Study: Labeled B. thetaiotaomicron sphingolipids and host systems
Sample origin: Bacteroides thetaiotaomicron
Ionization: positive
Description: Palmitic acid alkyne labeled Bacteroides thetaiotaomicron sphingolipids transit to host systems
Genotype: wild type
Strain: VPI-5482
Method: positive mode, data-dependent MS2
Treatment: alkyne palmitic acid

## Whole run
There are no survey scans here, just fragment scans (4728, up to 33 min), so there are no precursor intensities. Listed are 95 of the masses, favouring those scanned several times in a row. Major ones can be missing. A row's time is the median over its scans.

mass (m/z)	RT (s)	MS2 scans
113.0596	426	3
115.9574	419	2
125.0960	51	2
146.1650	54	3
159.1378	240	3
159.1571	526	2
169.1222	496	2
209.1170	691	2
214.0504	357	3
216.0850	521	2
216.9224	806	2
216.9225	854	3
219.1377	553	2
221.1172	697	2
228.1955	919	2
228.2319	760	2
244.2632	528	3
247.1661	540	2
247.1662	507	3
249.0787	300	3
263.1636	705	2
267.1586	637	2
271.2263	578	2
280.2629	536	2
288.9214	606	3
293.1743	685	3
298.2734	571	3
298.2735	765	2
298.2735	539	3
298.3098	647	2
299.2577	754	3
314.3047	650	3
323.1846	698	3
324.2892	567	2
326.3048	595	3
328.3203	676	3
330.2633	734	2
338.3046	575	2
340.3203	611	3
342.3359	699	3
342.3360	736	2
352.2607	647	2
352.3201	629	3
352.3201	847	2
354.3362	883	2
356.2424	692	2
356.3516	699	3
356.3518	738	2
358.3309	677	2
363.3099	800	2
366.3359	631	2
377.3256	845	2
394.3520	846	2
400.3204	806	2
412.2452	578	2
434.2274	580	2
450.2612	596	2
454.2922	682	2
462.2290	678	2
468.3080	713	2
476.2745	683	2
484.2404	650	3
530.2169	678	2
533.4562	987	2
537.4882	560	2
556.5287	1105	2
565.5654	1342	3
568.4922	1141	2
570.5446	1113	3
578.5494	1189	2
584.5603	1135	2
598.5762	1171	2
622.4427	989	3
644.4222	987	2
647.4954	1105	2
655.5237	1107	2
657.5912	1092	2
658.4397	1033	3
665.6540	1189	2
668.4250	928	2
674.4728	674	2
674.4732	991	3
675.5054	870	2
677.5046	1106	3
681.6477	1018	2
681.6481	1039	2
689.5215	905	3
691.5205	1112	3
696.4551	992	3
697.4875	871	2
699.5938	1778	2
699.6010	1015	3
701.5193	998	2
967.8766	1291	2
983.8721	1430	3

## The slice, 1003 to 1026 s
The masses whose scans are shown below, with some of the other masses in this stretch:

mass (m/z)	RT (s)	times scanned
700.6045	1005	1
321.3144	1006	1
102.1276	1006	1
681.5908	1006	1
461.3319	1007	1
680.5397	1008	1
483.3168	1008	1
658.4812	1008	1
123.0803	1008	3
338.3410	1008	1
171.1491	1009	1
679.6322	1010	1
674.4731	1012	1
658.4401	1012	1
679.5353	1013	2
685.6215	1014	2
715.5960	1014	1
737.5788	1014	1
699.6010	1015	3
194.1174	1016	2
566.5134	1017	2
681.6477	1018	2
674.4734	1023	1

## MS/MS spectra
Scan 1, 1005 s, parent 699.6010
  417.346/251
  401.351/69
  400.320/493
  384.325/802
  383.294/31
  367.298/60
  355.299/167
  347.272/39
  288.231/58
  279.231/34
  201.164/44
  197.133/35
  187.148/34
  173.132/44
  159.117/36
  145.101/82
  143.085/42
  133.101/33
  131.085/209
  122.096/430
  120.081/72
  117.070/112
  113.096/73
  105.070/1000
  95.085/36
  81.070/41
Ion formula probably C44H79N2O4+. Confidence 0.64.
Fragment ions: m/z 81.070 C6H9+; m/z 105.070 C8H9+; m/z 113.096 C7H13O+; m/z 117.070 C9H9+; m/z 120.081 C8H10N+; m/z 122.096 C8H12N+; m/z 131.085 C10H11+; m/z 143.085 C11H11+; m/z 145.101 C11H13+; m/z 173.132 C13H17+; m/z 201.164 C15H21+; m/z 288.231 C19H30NO+; m/z 355.299 C25H39O+; m/z 367.298 C26H39O+; m/z 384.325 C26H42NO+; m/z 400.320 C26H42NO2+; m/z 417.346 C26H45N2O2+
Structure candidates for C44H78N2O4 [M+H]+, most likely first: CCCCCCC(O)CC=CCCCCCCCC(=O)NCc1cccc(CNC(=O)CCCCCCCCCCC(O)CCCCCC)c1 (in silico) (0.15); something else (0.85)

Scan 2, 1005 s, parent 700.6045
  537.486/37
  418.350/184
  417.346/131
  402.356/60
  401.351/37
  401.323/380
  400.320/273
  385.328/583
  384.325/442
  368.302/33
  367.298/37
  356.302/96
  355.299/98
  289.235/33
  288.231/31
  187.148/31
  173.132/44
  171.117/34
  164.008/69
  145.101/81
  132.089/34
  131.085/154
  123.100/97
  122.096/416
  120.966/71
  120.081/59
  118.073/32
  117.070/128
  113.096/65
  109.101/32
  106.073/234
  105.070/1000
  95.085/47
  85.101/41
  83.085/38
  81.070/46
Low-mass fragments fit 145.101 C11H13+, 131.085 C10H11+, 122.096 C8H12N+, 120.081 C8H10N+, 117.070 C9H9+, 113.096 C7H13O+, 105.070 C8H9+. No formula scored well. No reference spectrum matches.

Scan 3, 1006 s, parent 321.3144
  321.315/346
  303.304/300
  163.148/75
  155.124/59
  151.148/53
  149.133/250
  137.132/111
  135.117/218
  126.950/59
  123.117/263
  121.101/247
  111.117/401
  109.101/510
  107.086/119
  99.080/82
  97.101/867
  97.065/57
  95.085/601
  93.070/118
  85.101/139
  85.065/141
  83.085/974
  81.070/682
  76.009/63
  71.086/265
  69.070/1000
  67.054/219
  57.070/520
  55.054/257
Composition C22H41O+; not identified further. Confidence 1.00. Class: Fatty Acyls.
Fragment ions: m/z 55.054 C4H7+; m/z 57.070 C4H9+; m/z 67.054 C5H7+; m/z 69.070 C5H9+; m/z 71.086 C5H11+; m/z 81.070 C6H9+; m/z 83.085 C6H11+; m/z 85.065 C5H9O+; m/z 85.101 C6H13+; m/z 93.070 C7H9+; m/z 95.085 C7H11+; m/z 97.065 C6H9O+; m/z 97.101 C7H13+; m/z 99.080 C6H11O+; m/z 107.086 C8H11+; m/z 109.101 C8H13+; m/z 111.117 C8H15+; m/z 121.101 C9H13+; m/z 123.117 C9H15+; m/z 135.117 C10H15+; m/z 137.132 C10H17+; m/z 149.133 C11H17+; m/z 151.148 C11H19+; m/z 163.148 C12H19+; m/z 303.304 C22H39+; m/z 321.315 C22H41O+ precursor

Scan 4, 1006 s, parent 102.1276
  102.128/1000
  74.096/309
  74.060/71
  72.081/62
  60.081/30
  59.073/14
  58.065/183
C6H16N+; most likely C6H15N as [M+H]+. No structure assigned. Confidence 0.90. Class: Organonitrogen compounds.
Fragment ions: m/z 58.065 C3H8N+; m/z 60.081 C3H10N+; m/z 72.081 C4H10N+; m/z 74.096 C4H12N+; m/z 102.128 C6H16N+ precursor
Structure candidates for C6H15N [M+H]+, most likely first: Triethylamine, CCN(CC)CC (0.45); something else (0.55)

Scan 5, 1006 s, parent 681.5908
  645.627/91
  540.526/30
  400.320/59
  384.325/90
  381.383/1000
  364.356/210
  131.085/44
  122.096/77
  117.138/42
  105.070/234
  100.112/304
Low-mass fragments fit 122.096 C8H12N+, 105.070 C8H9+, 100.112 C6H14N+. Tentative formulas, best first: C44H77N2O3+ 0.10. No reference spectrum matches.

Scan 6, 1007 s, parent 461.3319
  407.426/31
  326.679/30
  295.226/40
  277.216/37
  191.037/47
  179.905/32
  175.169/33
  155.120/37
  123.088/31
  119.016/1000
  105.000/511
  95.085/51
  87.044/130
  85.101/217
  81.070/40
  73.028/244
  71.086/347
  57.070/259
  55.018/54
Low-mass fragments fit 95.085 C7H11+, 87.044 C4H7O2+, 85.101 C6H13+, 73.028 C3H5O2+, 71.086 C5H11+, 57.070 C4H9+, 55.018 C3H3O+. No formula scored well. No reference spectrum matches.

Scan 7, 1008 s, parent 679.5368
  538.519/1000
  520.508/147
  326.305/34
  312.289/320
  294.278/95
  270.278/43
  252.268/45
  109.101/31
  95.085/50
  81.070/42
C36H76N2O7P+; most likely C36H75N2O7P as [M+H]+. No structure assigned. Confidence 0.96. Class: Organic phosphoric acids and derivatives.
Fragment ions: m/z 81.070 C6H9+; m/z 95.085 C7H11+; m/z 252.268 C17H34N+; m/z 270.278 C17H36NO+; m/z 294.278 C19H36NO+; m/z 312.289 C19H38NO2+; m/z 520.508 C34H66NO2+; m/z 538.519 C34H68NO3+

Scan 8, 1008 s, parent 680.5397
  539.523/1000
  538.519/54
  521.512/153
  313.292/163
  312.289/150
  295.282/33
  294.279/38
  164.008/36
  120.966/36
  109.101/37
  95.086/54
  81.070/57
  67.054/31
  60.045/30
Composition C36H76N2O7P+; not identified further. What was isolated is the M+1 isotope of that ion.

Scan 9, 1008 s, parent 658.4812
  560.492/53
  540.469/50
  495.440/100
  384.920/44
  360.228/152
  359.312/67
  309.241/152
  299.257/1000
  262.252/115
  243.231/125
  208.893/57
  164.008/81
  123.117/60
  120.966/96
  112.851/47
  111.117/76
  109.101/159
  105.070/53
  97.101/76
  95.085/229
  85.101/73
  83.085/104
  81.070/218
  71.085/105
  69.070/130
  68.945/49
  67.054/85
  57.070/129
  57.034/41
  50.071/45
Low-mass fragments fit 123.117 C9H15+, 111.117 C8H15+, 109.101 C8H13+, 105.070 C8H9+, 97.101 C7H13+, 95.085 C7H11+, 85.101 C6H13+, 83.085 C6H11+, 81.070 C6H9+, 71.085 C5H11+, 69.070 C5H9+, 67.054 C5H7+, 57.070 C4H9+. Tentative formulas, best first: C35H68N3O6S+ 0.18. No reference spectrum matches.

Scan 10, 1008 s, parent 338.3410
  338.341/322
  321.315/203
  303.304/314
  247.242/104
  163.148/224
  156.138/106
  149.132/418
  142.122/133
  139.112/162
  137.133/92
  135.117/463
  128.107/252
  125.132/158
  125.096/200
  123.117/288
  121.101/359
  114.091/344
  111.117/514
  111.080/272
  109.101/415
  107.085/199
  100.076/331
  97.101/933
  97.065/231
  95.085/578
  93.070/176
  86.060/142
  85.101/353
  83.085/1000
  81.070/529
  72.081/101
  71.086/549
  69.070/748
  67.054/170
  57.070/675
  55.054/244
C22H44NO+; most likely C22H43NO as [M+H]+. No structure assigned. Confidence 0.95. Class: Fatty Acyls.
Fragment ions: m/z 55.054 C4H7+; m/z 57.070 C4H9+; m/z 67.054 C5H7+; m/z 69.070 C5H9+; m/z 71.086 C5H11+; m/z 72.081 C4H10N+; m/z 81.070 C6H9+; m/z 83.085 C6H11+; m/z 85.101 C6H13+; m/z 86.060 C4H8NO+; m/z 93.070 C7H9+; m/z 95.085 C7H11+; m/z 97.065 C6H9O+; m/z 97.101 C7H13+; m/z 100.076 C5H10NO+; m/z 107.085 C8H11+; m/z 109.101 C8H13+; m/z 111.080 C7H11O+; m/z 111.117 C8H15+; m/z 114.091 C6H12NO+; m/z 121.101 C9H13+; m/z 123.117 C9H15+; m/z 125.096 C8H13O+; m/z 125.132 C9H17+; m/z 128.107 C7H14NO+; m/z 135.117 C10H15+; m/z 137.133 C10H17+; m/z 139.112 C9H15O+; m/z 142.122 C8H16NO+; m/z 149.132 C11H17+; m/z 156.138 C9H18NO+; m/z 163.148 C12H19+; m/z 303.304 C22H39+; m/z 321.315 C22H41O+; m/z 338.341 C22H44NO+ precursor

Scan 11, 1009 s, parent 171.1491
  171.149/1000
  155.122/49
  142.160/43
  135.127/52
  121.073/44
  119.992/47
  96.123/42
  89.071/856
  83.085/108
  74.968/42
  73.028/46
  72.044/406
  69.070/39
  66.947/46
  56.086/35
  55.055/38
C9H19N2O+; most likely C9H18N2O as [M+H]+. No structure assigned. Confidence 0.87.
Fragment ions: m/z 55.055 C4H7+; m/z 69.070 C5H9+; m/z 72.044 C3H6NO+; m/z 83.085 C6H11+; m/z 89.071 C3H9N2O+; m/z 171.149 C9H19N2O+ precursor
Structure candidates for C9H18N2O [M+H]+, most likely first: 3-Cyclohexyl-1,1-dimethylurea, CN(C)C(=O)NC1CCCCC1 (0.15); something else (0.85)

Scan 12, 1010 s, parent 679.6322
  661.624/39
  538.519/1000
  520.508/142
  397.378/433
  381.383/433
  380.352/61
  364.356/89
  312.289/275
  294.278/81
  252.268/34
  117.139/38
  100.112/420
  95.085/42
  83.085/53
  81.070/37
Tentative formulas, best first: C42H83N2O4+ 0.84. The first would be C42H82N2O4 as [M+H]+. Under C42H83N2O4+: assigned product ions: 538.519 C34H68NO3+, 520.508 C34H66NO2+, 397.378 C24H49N2O2+, 381.383 C24H49N2O+, 380.352 C24H46NO2+, 364.356 C24H46NO+, 312.289 C19H38NO2+, 294.278 C19H36NO+, 100.112 C6H14N+, 95.085 C7H11+, 83.085 C6H11+. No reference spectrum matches.

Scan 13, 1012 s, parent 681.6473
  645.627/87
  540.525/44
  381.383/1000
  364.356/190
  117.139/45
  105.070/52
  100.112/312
Tentatively CCCCCCC(O)CCCCCCCCCCC(=O)NCCCCCCNC(=O)CCCCCCCCCCC(O)CCCCCC or a related isomer (C42H84N2O4, [M+H]+). Confidence 0.58. Class: Fatty Acyls.
Fragment ions: m/z 100.112 C6H14N+; m/z 105.070 C8H9+; m/z 117.139 C6H17N2+; m/z 364.356 C24H46NO+; m/z 381.383 C24H49N2O+; m/z 645.627 C42H81N2O2+

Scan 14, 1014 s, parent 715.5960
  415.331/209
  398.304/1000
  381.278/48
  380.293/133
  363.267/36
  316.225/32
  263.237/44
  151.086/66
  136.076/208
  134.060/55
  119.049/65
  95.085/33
Low-mass fragments fit 151.086 C8H11N2O+, 136.076 C8H10NO+. No formula scored well. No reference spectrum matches.

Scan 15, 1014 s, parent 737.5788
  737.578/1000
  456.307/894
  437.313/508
Tentative formulas, best first: C39H82N2O8P+ 0.23. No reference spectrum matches.

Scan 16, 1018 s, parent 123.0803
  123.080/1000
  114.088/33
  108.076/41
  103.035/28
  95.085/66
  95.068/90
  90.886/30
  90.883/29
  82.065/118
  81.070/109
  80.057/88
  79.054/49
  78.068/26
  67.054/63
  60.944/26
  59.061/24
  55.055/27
Ion formula probably C8H11O+. The call may need more than this one scan.

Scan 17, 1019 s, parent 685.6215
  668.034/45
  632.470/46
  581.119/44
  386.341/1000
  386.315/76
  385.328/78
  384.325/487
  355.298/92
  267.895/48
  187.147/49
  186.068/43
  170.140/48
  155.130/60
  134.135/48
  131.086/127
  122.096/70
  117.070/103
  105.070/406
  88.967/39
Ion formula probably C44H81N2O3+. Confidence 0.67.
Fragment ions: m/z 105.070 C8H9+; m/z 117.070 C9H9+; m/z 122.096 C8H12N+; m/z 131.086 C10H11+; m/z 187.147 C14H19+; m/z 355.298 C25H39O+; m/z 384.325 C26H42NO+; m/z 386.341 C26H44NO+
Structure candidates for C44H80N2O3 [M+H]+, most likely first: CCCCCCCCCCCCCCCCCC(=O)NCc1cccc(CNC(=O)CCCCCCCCCCC(O)CCCCCC)c1 (0.15); CCCCCCCCCCCCCCCCCC(=O)NCc1ccc(CNC(=O)CCCCCCCCCCC(O)CCCCCC)cc1 (in silico) (0.04); something else (0.81)

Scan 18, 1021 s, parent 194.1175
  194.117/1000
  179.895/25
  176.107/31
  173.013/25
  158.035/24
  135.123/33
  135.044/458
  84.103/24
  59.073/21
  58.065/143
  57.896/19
Tentatively (4-carboxyphenyl)methyl-trimethylazanium, C[N+](C)(C)Cc1ccc(C(=O)O)cc1 or a related isomer (C11H16NO2, [M]+). Confidence 0.52.
Fragment ions: m/z 58.065 C3H8N+; m/z 135.044 C8H7O2+; m/z 176.107 C11H14NO+; m/z 194.117 C11H16NO2+ precursor
Structure candidates for C11H16NO2 [M]+, most likely first: (4-carboxyphenyl)methyl-trimethylazanium, C[N+](C)(C)Cc1ccc(C(=O)O)cc1 (0.34); (3-carboxyphenyl)methyl-trimethylazanium, C[N+](C)(C)Cc1cccc(C(=O)O)c1 (0.06); something else (0.60)

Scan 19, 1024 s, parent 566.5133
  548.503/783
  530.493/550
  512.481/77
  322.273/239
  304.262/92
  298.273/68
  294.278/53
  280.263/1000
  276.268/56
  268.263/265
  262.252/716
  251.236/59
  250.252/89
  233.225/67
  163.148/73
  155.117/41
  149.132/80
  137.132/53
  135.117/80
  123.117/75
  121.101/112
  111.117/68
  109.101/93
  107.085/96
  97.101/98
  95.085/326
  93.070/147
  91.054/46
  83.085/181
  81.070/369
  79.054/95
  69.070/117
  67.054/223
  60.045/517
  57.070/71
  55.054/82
Likely the lipid Cer 35:2;O3 (C35H67NO4, [M+H]+). Confidence 0.84.
Fragment ions: m/z 55.054 C4H7+; m/z 57.070 C4H9+; m/z 60.045 C2H6NO+; m/z 67.054 C5H7+; m/z 69.070 C5H9+; m/z 79.054 C6H7+; m/z 81.070 C6H9+; m/z 83.085 C6H11+; m/z 91.054 C7H7+; m/z 93.070 C7H9+; m/z 95.085 C7H11+; m/z 97.101 C7H13+; m/z 107.085 C8H11+; m/z 109.101 C8H13+; m/z 111.117 C8H15+; m/z 121.101 C9H13+; m/z 123.117 C9H15+; m/z 135.117 C10H15+; m/z 137.132 C10H17+; m/z 149.132 C11H17+; m/z 163.148 C12H19+; m/z 233.225 C17H29+; m/z 251.236 C17H31O+; m/z 262.252 C18H32N+; m/z 268.263 C17H34NO+; m/z 276.268 C19H34N+; m/z 280.263 C18H34NO+; m/z 294.278 C19H36NO+; m/z 298.273 C18H36NO2+; m/z 304.262 C20H34NO+; m/z 322.273 C20H36NO2+; m/z 512.481 C35H62NO+; m/z 530.493 C35H64NO2+; m/z 548.503 C35H66NO3+

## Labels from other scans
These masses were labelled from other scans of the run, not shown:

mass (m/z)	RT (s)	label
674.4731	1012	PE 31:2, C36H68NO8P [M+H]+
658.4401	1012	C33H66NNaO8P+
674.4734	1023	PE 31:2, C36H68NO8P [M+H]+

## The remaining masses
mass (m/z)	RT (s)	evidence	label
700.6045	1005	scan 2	unassigned
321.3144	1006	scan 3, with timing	probably [M+H-NH3]+ of the molecule that gives 338.3410 (C22H43NO)
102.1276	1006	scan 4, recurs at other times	probably C6H15N [M+H]+ (perhaps background, or a peak's tail)
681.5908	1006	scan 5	unassigned
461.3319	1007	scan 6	unassigned
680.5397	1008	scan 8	perhaps an isotope peak of C36H76N2O7P+
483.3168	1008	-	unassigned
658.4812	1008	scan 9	unassigned
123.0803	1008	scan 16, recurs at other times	tentatively C8H11O+ (perhaps background, or a peak's tail)
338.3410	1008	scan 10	probably C22H43NO [M+H]+
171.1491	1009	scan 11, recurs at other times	probably C9H18N2O [M+H]+ (perhaps background, or a peak's tail)
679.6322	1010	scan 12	unassigned
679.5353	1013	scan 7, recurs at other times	probably C36H75N2O7P [M+H]+ (perhaps background, or a peak's tail)
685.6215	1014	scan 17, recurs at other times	tentatively C44H81N2O3+ (perhaps background, or a peak's tail)
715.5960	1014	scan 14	unassigned
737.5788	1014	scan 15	unassigned
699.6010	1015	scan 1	tentatively C44H79N2O4+
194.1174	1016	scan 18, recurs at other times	tentatively (4-carboxyphenyl)methyl-trimethylazanium or an isomer, C11H16NO2 [M]+, usually a lab contaminant (perhaps background, or a peak's tail)
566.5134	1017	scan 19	likely Cer 35:2;O3, C35H67NO4 [M+H]+
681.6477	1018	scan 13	tentatively CCCCCCC(O)CCCCCCCCCCC(=O)NCCCCCCNC(=O)CCCCCCCCCCC(O)CCCCCC or an isomer, C42H84N2O4 [M+H]+, usually a lab contaminant

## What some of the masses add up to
- At 1008 s, 2 masses probably come from one molecule, C22H43NO: 338.3410 [M+H]+ and 321.3144 [M+H-NH3]+.